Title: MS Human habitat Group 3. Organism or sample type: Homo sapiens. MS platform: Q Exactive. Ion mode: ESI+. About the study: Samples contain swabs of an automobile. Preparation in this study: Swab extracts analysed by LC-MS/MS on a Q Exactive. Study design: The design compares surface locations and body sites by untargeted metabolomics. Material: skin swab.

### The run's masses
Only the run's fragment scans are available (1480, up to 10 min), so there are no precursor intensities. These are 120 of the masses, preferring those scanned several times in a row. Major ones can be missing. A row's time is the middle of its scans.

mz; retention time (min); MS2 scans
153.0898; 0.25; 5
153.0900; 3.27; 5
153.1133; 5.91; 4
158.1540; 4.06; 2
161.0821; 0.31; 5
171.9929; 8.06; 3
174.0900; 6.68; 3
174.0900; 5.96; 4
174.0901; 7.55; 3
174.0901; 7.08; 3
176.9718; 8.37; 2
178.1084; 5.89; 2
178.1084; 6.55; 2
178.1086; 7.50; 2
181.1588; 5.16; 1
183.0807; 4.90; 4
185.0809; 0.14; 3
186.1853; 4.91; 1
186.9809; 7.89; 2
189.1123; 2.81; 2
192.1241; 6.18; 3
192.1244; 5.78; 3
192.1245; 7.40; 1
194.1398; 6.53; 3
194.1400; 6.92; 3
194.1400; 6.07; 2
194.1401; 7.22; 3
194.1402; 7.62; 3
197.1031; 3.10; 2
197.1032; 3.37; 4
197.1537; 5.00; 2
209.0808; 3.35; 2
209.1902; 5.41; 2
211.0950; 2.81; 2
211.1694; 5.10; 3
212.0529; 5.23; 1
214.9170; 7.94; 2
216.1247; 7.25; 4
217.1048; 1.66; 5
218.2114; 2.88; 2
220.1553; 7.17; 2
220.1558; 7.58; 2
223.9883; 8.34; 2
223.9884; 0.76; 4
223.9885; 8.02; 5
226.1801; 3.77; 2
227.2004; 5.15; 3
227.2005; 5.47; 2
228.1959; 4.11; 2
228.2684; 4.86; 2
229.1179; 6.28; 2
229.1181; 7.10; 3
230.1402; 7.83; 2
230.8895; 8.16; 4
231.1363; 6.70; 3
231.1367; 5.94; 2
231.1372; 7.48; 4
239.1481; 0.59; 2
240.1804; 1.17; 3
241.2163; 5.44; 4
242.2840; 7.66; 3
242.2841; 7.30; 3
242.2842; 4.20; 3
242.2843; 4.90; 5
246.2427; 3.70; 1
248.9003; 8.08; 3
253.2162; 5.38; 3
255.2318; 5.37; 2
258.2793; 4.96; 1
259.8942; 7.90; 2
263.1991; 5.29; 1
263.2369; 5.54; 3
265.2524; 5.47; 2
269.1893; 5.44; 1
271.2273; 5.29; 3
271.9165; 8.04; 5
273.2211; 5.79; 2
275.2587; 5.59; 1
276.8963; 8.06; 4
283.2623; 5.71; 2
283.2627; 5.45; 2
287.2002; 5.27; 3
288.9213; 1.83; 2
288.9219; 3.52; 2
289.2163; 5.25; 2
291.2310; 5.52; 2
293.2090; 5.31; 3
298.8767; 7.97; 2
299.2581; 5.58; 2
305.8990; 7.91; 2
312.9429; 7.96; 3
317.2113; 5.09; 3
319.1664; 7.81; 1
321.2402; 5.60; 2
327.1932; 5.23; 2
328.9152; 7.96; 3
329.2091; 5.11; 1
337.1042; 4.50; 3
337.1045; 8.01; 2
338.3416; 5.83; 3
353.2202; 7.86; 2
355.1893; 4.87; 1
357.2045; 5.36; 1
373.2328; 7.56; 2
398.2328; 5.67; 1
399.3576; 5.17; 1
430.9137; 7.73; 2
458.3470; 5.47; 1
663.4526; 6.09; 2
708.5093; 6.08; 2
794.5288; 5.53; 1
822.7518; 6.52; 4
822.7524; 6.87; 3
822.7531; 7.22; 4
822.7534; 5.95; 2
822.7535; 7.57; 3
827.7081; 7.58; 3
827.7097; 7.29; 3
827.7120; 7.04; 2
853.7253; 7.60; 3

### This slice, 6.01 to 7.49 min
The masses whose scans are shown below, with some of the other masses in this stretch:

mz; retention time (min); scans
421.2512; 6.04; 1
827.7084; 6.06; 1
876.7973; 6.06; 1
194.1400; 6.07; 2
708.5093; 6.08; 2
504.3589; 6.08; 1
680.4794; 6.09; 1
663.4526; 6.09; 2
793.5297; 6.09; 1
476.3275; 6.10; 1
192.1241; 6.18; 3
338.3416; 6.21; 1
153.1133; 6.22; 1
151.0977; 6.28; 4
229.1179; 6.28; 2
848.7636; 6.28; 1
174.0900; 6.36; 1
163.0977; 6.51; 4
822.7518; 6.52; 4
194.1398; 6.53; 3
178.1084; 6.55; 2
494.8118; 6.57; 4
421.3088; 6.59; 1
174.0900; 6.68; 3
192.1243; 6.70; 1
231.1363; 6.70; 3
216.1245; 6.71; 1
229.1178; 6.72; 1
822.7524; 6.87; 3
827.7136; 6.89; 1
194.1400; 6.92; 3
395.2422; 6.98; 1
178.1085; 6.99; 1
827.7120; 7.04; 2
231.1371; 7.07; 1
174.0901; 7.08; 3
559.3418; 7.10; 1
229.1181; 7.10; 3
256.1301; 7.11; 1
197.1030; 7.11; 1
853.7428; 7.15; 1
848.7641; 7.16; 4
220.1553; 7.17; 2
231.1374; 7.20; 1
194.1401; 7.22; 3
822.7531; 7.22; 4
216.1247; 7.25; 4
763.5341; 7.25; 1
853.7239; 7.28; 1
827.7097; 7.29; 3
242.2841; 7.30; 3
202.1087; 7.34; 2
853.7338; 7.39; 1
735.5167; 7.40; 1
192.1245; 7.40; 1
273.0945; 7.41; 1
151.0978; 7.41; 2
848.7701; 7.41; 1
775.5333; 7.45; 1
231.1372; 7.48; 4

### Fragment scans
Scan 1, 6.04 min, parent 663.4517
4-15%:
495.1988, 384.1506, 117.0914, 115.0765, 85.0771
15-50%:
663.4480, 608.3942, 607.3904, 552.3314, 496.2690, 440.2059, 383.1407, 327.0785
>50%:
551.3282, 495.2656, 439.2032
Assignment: Level 2: Tris(2,4-di-tert-butylphenyl)phosphate | C42H63O4P | [M+H]+ | O=P(Oc1ccc(C(C)(C)C)cc1C(C)(C)C)(Oc1ccc(C(C)(C)C)cc1C(C)(C)C)Oc1ccc(C(C)(C)C)cc1C(C)(C)C.
Annotated peaks: 327.0785 C18H16O4P+; 383.1407 C22H24O4P+; 439.2032 C26H32O4P+; 495.2656 C30H40O4P+; 551.3282 C34H48O4P+; 607.3904 C38H56O4P+ (loss of C4H8)

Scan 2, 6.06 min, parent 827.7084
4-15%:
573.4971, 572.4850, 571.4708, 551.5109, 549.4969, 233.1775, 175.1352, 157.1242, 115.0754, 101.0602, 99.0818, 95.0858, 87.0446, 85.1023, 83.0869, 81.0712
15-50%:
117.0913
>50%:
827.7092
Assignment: Best ion formula, uncertain: C51H96NaO6+.
Annotated peaks: 85.1023 C6H13+; 87.0446 C4H7O2+; 95.0858 C7H11+; 99.0818 C6H11O+; 101.0602 C5H9O2+; 115.0754 C6H11O2+; 117.0913 C6H13O2+; 571.4708 C35H64NaO4+; 827.7092 C51H96NaO6+ (precursor)

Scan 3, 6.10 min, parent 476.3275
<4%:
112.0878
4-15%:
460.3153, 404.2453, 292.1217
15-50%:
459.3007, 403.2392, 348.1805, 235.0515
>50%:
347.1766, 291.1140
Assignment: Tentatively bis(2,4-ditert-butylphenyl) hydrogen phosphite, CC(C)(C)c1ccc(OP(O)Oc2ccc(C(C)(C)C)cc2C(C)(C)C)c(C(C)(C)C)c1 (C28H43O3P, [M+NH4]+). Confidence 0.58.
Annotated peaks: 235.0515 C12H12O3P+; 291.1140 C16H20O3P+; 347.1766 C20H28O3P+; 403.2392 C24H36O3P+ (loss of C4H11N)
Chance of each structure for C28H43O3P [M+NH4]+: bis(2,4-ditert-butylphenyl) hydrogen phosphite, CC(C)(C)c1ccc(OP(O)Oc2ccc(C(C)(C)C)cc2C(C)(C)C)c(C(C)(C)C)c1 (58%); something else (42%)

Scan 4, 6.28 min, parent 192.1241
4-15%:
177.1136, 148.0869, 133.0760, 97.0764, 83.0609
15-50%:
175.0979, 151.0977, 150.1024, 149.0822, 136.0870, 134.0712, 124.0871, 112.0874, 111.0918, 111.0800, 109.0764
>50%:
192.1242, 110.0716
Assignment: Composition C9H14N5+; not identified further. Confidence 0.96.
Annotated peaks: 83.0609 C4H7N2+; 97.0764 C5H9N2+ (loss of C4H5N3); 109.0764 C6H9N2+ (loss of C3H5N3); 110.0716 C5H8N3+ (loss of C4H6N2); 111.0918 C6H11N2+ (loss of C3H3N3); 112.0874 C5H10N3+ (loss of C4H4N2); 124.0871 C6H10N3+ (loss of C3H4N2); 133.0760 C8H9N2+ (loss of CH5N3); 134.0712 C7H8N3+ (loss of C2H6N2); 136.0870 C7H10N3+ (loss of C2H4N2); 148.0869 C8H10N3+ (loss of CH4N2); 149.0822 C7H9N4+ (loss of C2H5N); 150.1024 C8H12N3+ (loss of CH2N2); 151.0977 C7H11N4+ (loss of C2H3N); 175.0979 C9H11N4+ (loss of NH3); 192.1242 C9H14N5+ (precursor)

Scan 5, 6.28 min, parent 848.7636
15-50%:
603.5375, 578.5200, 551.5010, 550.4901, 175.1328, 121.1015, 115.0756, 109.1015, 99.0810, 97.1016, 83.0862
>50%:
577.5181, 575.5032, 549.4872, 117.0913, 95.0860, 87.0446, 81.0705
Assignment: Low-mass fragments fit 121.1015 C9H13+, 109.1015 C8H13+, 99.0810 C6H11O+, 97.1016 C7H13+, 95.0860 C7H11+, 87.0446 C4H7O2+, 83.0862 C6H11+, 81.0705 C6H9+. Formula: undetermined. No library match.

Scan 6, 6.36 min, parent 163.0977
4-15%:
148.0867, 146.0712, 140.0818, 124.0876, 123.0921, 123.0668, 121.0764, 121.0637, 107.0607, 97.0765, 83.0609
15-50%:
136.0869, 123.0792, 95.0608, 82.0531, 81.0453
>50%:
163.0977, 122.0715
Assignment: Composition C8H11N4+; not identified further. Confidence 1.00.
Annotated peaks: 81.0453 C4H5N2+ (loss of C4H6N2); 83.0609 C4H7N2+ (loss of C4H4N2); 95.0608 C5H7N2+ (loss of C3H4N2); 97.0765 C5H9N2+ (loss of C3H2N2); 107.0607 C6H7N2+ (loss of C2H4N2); 121.0764 C7H9N2+ (loss of CH2N2); 122.0715 C6H8N3+ (loss of C2H3N); 123.0668 C5H7N4+ (loss of C3H4); 123.0792 C6H9N3+•; 123.0921 C7H11N2+ (loss of CN2); 124.0876 C6H10N3+ (loss of C2HN); 136.0869 C7H10N3+ (loss of HCN); 146.0712 C8H8N3+ (loss of NH3); 163.0977 C8H11N4+ (precursor)

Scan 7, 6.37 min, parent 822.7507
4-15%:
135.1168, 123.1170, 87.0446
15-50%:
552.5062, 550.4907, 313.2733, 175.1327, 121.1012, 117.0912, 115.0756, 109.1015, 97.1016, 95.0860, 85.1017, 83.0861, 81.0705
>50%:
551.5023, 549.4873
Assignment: Lipid: TG 48:1 (C51H96O6, [M+NH4]+).
Annotated peaks: 81.0705 C6H9+; 83.0861 C6H11+; 85.1017 C6H13+; 87.0446 C4H7O2+; 95.0860 C7H11+; 97.1016 C7H13+; 109.1015 C8H13+; 115.0756 C6H11O2+; 117.0912 C6H13O2+; 121.1012 C9H13+; 123.1170 C9H15+; 135.1168 C10H15+; 175.1327 C9H19O3+; 313.2733 C19H37O3+; 549.4873 C35H65O4+

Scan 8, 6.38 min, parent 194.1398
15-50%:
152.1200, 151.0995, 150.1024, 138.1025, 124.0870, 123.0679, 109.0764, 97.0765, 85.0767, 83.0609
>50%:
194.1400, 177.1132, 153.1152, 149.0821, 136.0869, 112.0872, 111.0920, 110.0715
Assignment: Composition C9H16N5+; not identified further. Confidence 0.99.
Annotated peaks: 83.0609 C4H7N2+; 85.0767 C4H9N2+; 97.0765 C5H9N2+ (loss of C4H7N3); 109.0764 C6H9N2+ (loss of C3H7N3); 110.0715 C5H8N3+ (loss of C4H8N2); 111.0920 C6H11N2+ (loss of C3H5N3); 112.0872 C5H10N3+ (loss of C4H6N2); 123.0679 C5H7N4+ (loss of C4H9N); 124.0870 C6H10N3+ (loss of C3H6N2); 136.0869 C7H10N3+ (loss of C2H6N2); 138.1025 C7H12N3+ (loss of C2H4N2); 149.0821 C7H9N4+ (loss of C2H7N); 150.1024 C8H12N3+ (loss of CH4N2); 194.1400 C9H16N5+ (precursor)

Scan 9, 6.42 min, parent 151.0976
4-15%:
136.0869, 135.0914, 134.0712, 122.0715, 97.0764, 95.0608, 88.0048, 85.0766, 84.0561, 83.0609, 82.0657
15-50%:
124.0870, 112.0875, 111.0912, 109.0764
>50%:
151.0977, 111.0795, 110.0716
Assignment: Composition C7H11N4+; not identified further. Confidence 0.99.
Annotated peaks: 82.0657 C5H8N+ (loss of C2H3N3); 83.0609 C4H7N2+ (loss of C3H4N2); 84.0561 C3H6N3+ (loss of C4H5N); 85.0766 C4H9N2+ (loss of C3H2N2); 95.0608 C5H7N2+ (loss of C2H4N2); 97.0764 C5H9N2+ (loss of C2H2N2); 109.0764 C6H9N2+ (loss of CH2N2); 110.0716 C5H8N3+ (loss of C2H3N); 111.0912 C6H11N2+ (loss of CN2); 112.0875 C5H10N3+ (loss of C2HN); 122.0715 C6H8N3+ (loss of CH3N); 124.0870 C6H10N3+ (loss of HCN); 134.0712 C7H8N3+ (loss of NH3); 151.0977 C7H11N4+ (precursor)

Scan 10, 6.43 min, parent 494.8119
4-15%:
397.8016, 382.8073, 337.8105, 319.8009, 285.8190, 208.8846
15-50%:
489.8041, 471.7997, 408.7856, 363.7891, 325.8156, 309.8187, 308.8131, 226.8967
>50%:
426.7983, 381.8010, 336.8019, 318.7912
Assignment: Likely inorganic or metal-containing ion. Confidence 0.80.

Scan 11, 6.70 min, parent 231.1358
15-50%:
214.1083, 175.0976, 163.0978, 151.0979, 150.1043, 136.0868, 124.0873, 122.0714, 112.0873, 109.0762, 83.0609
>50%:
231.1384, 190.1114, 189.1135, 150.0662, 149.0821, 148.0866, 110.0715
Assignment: Low-mass fragments fit 136.0868 C7H10N3+, 124.0873 C6H10N3+, 122.0714 C6H8N3+, 112.0873 C5H10N3+, 110.0715 C5H8N3+, 109.0762 C6H9N2+, 83.0609 C4H7N2+. Commonly read as 110.0715 (histidine immonium), though other structures fit. Formula: undetermined. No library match.

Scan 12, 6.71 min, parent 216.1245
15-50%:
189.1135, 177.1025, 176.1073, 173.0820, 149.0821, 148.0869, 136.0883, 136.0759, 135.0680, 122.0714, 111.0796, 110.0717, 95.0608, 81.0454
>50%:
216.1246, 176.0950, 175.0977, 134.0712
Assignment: Best ion formula, uncertain: C11H14N5+. The call may need more than this one scan. Confidence 0.80.
Annotated peaks: 81.0454 C4H5N2+; 95.0608 C5H7N2+; 110.0717 C5H8N3+; 122.0714 C6H8N3+ (loss of C5H6N2); 134.0712 C7H8N3+ (loss of C4H6N2); 135.0680 C6H7N4+ (loss of C5H7N); 136.0883 C7H10N3+ (loss of C4H4N2); 148.0869 C8H10N3+ (loss of C3H4N2); 149.0821 C7H9N4+ (loss of C4H5N); 173.0820 C9H9N4+ (loss of C2H5N); 175.0977 C9H11N4+ (loss of C2H3N); 176.1073 C9H12N4+•; 189.1135 C10H13N4+ (loss of HCN); 216.1246 C11H14N5+ (precursor)

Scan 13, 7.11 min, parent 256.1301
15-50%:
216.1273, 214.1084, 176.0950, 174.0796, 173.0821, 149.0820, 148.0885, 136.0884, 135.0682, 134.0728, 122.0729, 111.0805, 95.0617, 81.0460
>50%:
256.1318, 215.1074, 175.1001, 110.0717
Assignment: Mass differences fit C6H10O4 to 110.0717. Low-mass fragments fit 110.0717 C5H8N3+. Commonly read as 110.0717 (histidine immonium), though other structures fit. Formula: undetermined. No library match.

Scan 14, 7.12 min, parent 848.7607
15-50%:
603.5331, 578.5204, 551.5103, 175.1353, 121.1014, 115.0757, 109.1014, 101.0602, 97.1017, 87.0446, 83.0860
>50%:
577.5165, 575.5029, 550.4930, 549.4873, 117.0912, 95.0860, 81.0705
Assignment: Composition C53H100NO6+; not identified further. The selected precursor is its M+2 isotope peak. Confidence 0.91.

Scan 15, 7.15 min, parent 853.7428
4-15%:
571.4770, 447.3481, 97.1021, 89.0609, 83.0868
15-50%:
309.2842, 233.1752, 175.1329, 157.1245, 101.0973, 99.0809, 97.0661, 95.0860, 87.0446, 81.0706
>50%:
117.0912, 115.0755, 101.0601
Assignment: Low-mass fragments fit 101.0601 C5H9O2+, 99.0809 C6H11O+, 97.1021 C7H13+, 95.0860 C7H11+, 87.0446 C4H7O2+, 81.0706 C6H9+. Formula: undetermined. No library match.

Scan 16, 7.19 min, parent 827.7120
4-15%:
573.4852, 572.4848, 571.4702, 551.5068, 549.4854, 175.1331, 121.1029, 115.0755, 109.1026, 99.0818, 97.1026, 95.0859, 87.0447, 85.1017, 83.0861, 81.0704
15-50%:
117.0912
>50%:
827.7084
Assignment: Best ion formula, uncertain: C51H96NaO6+.
Annotated peaks: 81.0704 C6H9+; 83.0861 C6H11+; 85.1017 C6H13+; 87.0447 C4H7O2+; 95.0859 C7H11+; 115.0755 C6H11O2+; 117.0912 C6H13O2+; 175.1331 C9H19O3+; 549.4854 C33H66NaO4+; 551.5068 C35H67O4+; 571.4702 C35H64NaO4+; 573.4852 C35H66NaO4+; 827.7084 C51H96NaO6+ (precursor)

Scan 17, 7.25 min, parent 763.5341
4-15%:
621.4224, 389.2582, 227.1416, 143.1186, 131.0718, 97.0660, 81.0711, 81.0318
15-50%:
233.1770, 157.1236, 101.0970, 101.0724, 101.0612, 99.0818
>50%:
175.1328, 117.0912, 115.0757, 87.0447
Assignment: Low-mass fragments fit 157.1236 C9H17O2+, 143.1186 C7H15N2O+, 115.0757 C6H11O2+, 101.0970 C6H13O+, 87.0447 C4H7O2+. Formula: undetermined. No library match.

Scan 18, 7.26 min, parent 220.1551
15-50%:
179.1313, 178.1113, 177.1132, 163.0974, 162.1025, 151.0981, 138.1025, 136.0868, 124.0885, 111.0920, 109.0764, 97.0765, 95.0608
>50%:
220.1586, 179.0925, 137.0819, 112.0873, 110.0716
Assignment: Low-mass fragments fit 162.1025 C9H12N3+, 138.1025 C7H12N3+, 136.0868 C7H10N3+, 112.0873 C5H10N3+, 111.0920 C6H11N2+, 110.0716 C5H8N3+, 109.0764 C6H9N2+, 97.0765 C5H9N2+, 95.0608 C5H7N2+. Commonly read as 110.0716 (histidine immonium), though other structures fit. Formula: undetermined. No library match.

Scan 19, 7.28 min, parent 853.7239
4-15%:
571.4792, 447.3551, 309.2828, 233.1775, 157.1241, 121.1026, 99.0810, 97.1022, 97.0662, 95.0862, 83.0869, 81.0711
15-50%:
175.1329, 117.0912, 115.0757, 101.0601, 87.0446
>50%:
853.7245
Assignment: Best ion formula, uncertain: C53H98NaO6+. Confidence 0.59.
Annotated peaks: 81.0711 C6H9+; 87.0446 C4H7O2+; 95.0862 C7H11+; 97.1022 C7H13+; 99.0810 C6H11O+; 101.0601 C5H9O2+; 115.0757 C6H11O2+; 117.0912 C6H13O2+; 175.1329 C9H19O3+; 853.7245 C53H98NaO6+ (precursor)

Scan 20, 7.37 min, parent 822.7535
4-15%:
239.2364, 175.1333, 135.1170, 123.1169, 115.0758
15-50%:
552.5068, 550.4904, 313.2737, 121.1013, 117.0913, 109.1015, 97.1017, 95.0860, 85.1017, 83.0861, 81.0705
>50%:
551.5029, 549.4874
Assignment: triacylglycerol; TG 48:1; C51H96O6; [M+NH4]+.
Annotated peaks: 81.0705 C6H9+; 83.0861 C6H11+; 85.1017 C6H13+; 95.0860 C7H11+; 97.1017 C7H13+; 109.1015 C8H13+; 115.0758 C6H11O2+; 117.0913 C6H13O2+; 121.1013 C9H13+; 123.1169 C9H15+; 135.1170 C10H15+; 175.1333 C9H19O3+; 313.2737 C19H37O3+; 549.4874 C35H65O4+; 551.5029 C35H67O4+

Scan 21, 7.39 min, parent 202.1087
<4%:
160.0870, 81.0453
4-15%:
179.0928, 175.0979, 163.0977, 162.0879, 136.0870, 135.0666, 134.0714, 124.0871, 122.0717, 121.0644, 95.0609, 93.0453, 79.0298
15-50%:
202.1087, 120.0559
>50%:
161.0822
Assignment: Composition C10H12N5+; not identified further. Confidence 0.99.
Annotated peaks: 79.0298 C4H3N2+; 93.0453 C5H5N2+; 95.0609 C5H7N2+; 120.0559 C6H6N3+ (loss of C4H6N2); 122.0717 C6H8N3+ (loss of C4H4N2); 124.0871 C6H10N3+ (loss of C4H2N2); 134.0714 C7H8N3+ (loss of C3H4N2); 135.0666 C6H7N4+ (loss of C4H5N); 136.0870 C7H10N3+ (loss of C3H2N2); 161.0822 C8H9N4+ (loss of C2H3N); 163.0977 C8H11N4+ (loss of C2HN); 175.0979 C9H11N4+ (loss of HCN); 202.1087 C10H12N5+ (precursor)

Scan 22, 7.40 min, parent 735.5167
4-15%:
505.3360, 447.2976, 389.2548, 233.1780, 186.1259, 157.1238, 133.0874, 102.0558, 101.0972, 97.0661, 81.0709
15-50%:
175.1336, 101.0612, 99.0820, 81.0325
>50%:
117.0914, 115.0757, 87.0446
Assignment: Low-mass fragments fit 117.0914 C6H13O2+, 115.0757 C6H11O2+, 102.0558 C4H8NO2+, 101.0972 C6H13O+, 87.0446 C4H7O2+, 81.0709 C6H9+. Formula: undetermined. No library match.

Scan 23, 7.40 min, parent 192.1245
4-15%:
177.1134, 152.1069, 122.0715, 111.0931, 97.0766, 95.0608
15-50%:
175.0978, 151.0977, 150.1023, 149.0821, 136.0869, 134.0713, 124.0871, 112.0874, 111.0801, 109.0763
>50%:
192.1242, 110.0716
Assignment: Composition C9H14N5+; not identified further. Confidence 0.96.
Annotated peaks: 95.0608 C5H7N2+ (loss of C4H7N3); 97.0766 C5H9N2+ (loss of C4H5N3); 109.0763 C6H9N2+ (loss of C3H5N3); 110.0716 C5H8N3+ (loss of C4H6N2); 112.0874 C5H10N3+ (loss of C4H4N2); 122.0715 C6H8N3+ (loss of C3H6N2); 124.0871 C6H10N3+ (loss of C3H4N2); 134.0713 C7H8N3+ (loss of C2H6N2); 136.0869 C7H10N3+ (loss of C2H4N2); 149.0821 C7H9N4+ (loss of C2H5N); 150.1023 C8H12N3+ (loss of CH2N2); 151.0977 C7H11N4+ (loss of C2H3N); 152.1069 C7H12N4+•; 175.0978 C9H11N4+ (loss of NH3); 192.1242 C9H14N5+ (precursor)

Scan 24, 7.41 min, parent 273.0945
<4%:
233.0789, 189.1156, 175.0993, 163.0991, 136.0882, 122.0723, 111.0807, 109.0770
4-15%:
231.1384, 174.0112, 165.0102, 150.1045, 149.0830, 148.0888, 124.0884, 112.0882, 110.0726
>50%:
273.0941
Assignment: Formula: undetermined. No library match.

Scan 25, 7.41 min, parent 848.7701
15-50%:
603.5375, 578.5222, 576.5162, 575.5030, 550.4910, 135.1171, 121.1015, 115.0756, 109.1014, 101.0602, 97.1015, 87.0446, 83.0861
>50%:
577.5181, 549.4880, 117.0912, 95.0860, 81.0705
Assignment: Level 3: TG 50:2 | C53H98O6 | [M+NH4]+.
Annotated peaks: 81.0705 C6H9+; 83.0861 C6H11+; 87.0446 C4H7O2+; 95.0860 C7H11+; 97.1015 C7H13+; 101.0602 C5H9O2+; 109.1014 C8H13+; 115.0756 C6H11O2+; 117.0912 C6H13O2+; 121.1015 C9H13+; 135.1171 C10H15+; 549.4880 C35H65O4+; 575.5030 C37H67O4+; 603.5375 C39H71O4+

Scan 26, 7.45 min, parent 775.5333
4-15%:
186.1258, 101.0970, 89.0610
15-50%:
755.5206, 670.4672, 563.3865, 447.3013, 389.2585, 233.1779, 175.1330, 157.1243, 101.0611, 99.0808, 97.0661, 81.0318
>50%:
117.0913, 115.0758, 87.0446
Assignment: Low-mass fragments fit 115.0758 C6H11O2+, 101.0970 C6H13O+, 99.0808 C6H11O+, 87.0446 C4H7O2+. Formula: undetermined. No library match.

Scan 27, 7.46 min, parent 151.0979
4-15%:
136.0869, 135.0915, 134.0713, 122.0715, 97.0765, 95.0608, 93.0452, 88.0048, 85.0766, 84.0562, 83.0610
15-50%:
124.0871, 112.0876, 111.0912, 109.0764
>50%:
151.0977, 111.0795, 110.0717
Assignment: Composition C7H11N4+; not identified further. Confidence 0.99.
Annotated peaks: 83.0610 C4H7N2+ (loss of C3H4N2); 84.0562 C3H6N3+ (loss of C4H5N); 85.0766 C4H9N2+ (loss of C3H2N2); 93.0452 C5H5N2+ (loss of C2H6N2); 95.0608 C5H7N2+ (loss of C2H4N2); 97.0765 C5H9N2+ (loss of C2H2N2); 109.0764 C6H9N2+ (loss of CH2N2); 110.0717 C5H8N3+ (loss of C2H3N); 111.0912 C6H11N2+ (loss of CN2); 112.0876 C5H10N3+ (loss of C2HN); 122.0715 C6H8N3+ (loss of CH3N); 124.0871 C6H10N3+ (loss of HCN); 134.0713 C7H8N3+ (loss of NH3); 151.0977 C7H11N4+ (precursor)

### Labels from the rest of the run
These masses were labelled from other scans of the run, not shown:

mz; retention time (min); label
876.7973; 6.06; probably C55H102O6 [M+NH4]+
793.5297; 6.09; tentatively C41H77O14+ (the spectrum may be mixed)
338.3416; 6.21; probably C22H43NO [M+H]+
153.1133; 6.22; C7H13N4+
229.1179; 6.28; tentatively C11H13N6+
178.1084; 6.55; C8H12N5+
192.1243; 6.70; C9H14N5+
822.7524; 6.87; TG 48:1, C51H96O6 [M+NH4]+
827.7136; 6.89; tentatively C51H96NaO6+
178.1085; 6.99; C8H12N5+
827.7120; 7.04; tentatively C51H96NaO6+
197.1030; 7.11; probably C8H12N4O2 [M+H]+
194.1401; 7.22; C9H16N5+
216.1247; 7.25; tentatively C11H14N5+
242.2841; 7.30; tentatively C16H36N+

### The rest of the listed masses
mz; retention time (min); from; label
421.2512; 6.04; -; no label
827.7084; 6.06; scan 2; tentatively C51H96NaO6+
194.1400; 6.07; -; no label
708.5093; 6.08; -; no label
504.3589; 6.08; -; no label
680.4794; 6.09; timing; probably [M+NH4]+ of the molecule that gives 663.4526 (putatively Tris(2,4-di-tert-butylphenyl)phosphate), usually a lab contaminant
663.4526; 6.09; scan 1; putatively Tris(2,4-di-tert-butylphenyl)phosphate, C42H63O4P [M+H]+, usually a lab contaminant
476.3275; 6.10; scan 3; tentatively bis(2,4-ditert-butylphenyl) hydrogen phosphite, C28H43O3P [M+NH4]+, usually a lab contaminant
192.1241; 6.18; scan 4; C9H14N5+
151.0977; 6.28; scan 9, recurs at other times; C7H11N4+ (perhaps background, or a peak's tail)
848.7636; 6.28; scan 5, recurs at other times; no label (perhaps background, or a peak's tail)
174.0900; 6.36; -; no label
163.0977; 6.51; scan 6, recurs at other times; C8H11N4+ (perhaps background, or a peak's tail)
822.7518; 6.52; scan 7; TG 48:1, C51H96O6 [M+NH4]+
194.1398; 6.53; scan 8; C9H16N5+
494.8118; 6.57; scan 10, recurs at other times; probably an inorganic or metal-containing ion (perhaps background, or a peak's tail)
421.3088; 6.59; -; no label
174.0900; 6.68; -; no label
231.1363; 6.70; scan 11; no label
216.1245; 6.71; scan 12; tentatively C11H14N5+
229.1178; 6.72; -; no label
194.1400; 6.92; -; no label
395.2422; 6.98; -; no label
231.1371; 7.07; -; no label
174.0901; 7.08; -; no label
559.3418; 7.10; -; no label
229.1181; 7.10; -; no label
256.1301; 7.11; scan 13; no label
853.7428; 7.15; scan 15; no label
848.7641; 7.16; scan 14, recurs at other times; perhaps an isotope peak of C53H100NO6+ (perhaps background, or a peak's tail)
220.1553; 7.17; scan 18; no label
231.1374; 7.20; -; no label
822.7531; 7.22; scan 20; TG 48:1, C51H96O6 [M+NH4]+
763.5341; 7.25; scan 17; no label
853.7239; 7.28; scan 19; tentatively C53H98NaO6+
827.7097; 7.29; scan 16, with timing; probably [M+Na]+ of the molecule that gives 822.7531 (TG 48:1)
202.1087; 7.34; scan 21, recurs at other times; C10H12N5+ (perhaps background, or a peak's tail)
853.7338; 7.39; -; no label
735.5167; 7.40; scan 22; no label
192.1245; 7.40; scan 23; C9H14N5+
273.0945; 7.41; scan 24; no label
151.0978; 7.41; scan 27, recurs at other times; C7H11N4+ (perhaps background, or a peak's tail)
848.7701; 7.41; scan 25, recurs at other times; TG 50:2, C53H98O6 [M+NH4]+ (perhaps background, or a peak's tail)
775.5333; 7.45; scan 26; no label
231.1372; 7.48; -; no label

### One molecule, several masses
- At 6.09 min, 2 masses probably come from one molecule, putatively Tris(2,4-di-tert-butylphenyl)phosphate (C42H63O4P), usually a lab contaminant: 663.4526 [M+H]+ and 680.4794 [M+NH4]+.
- At 7.22 min, 2 masses probably come from one molecule, TG 48:1 (C51H96O6): 822.7531 [M+NH4]+ and 827.7097 [M+Na]+.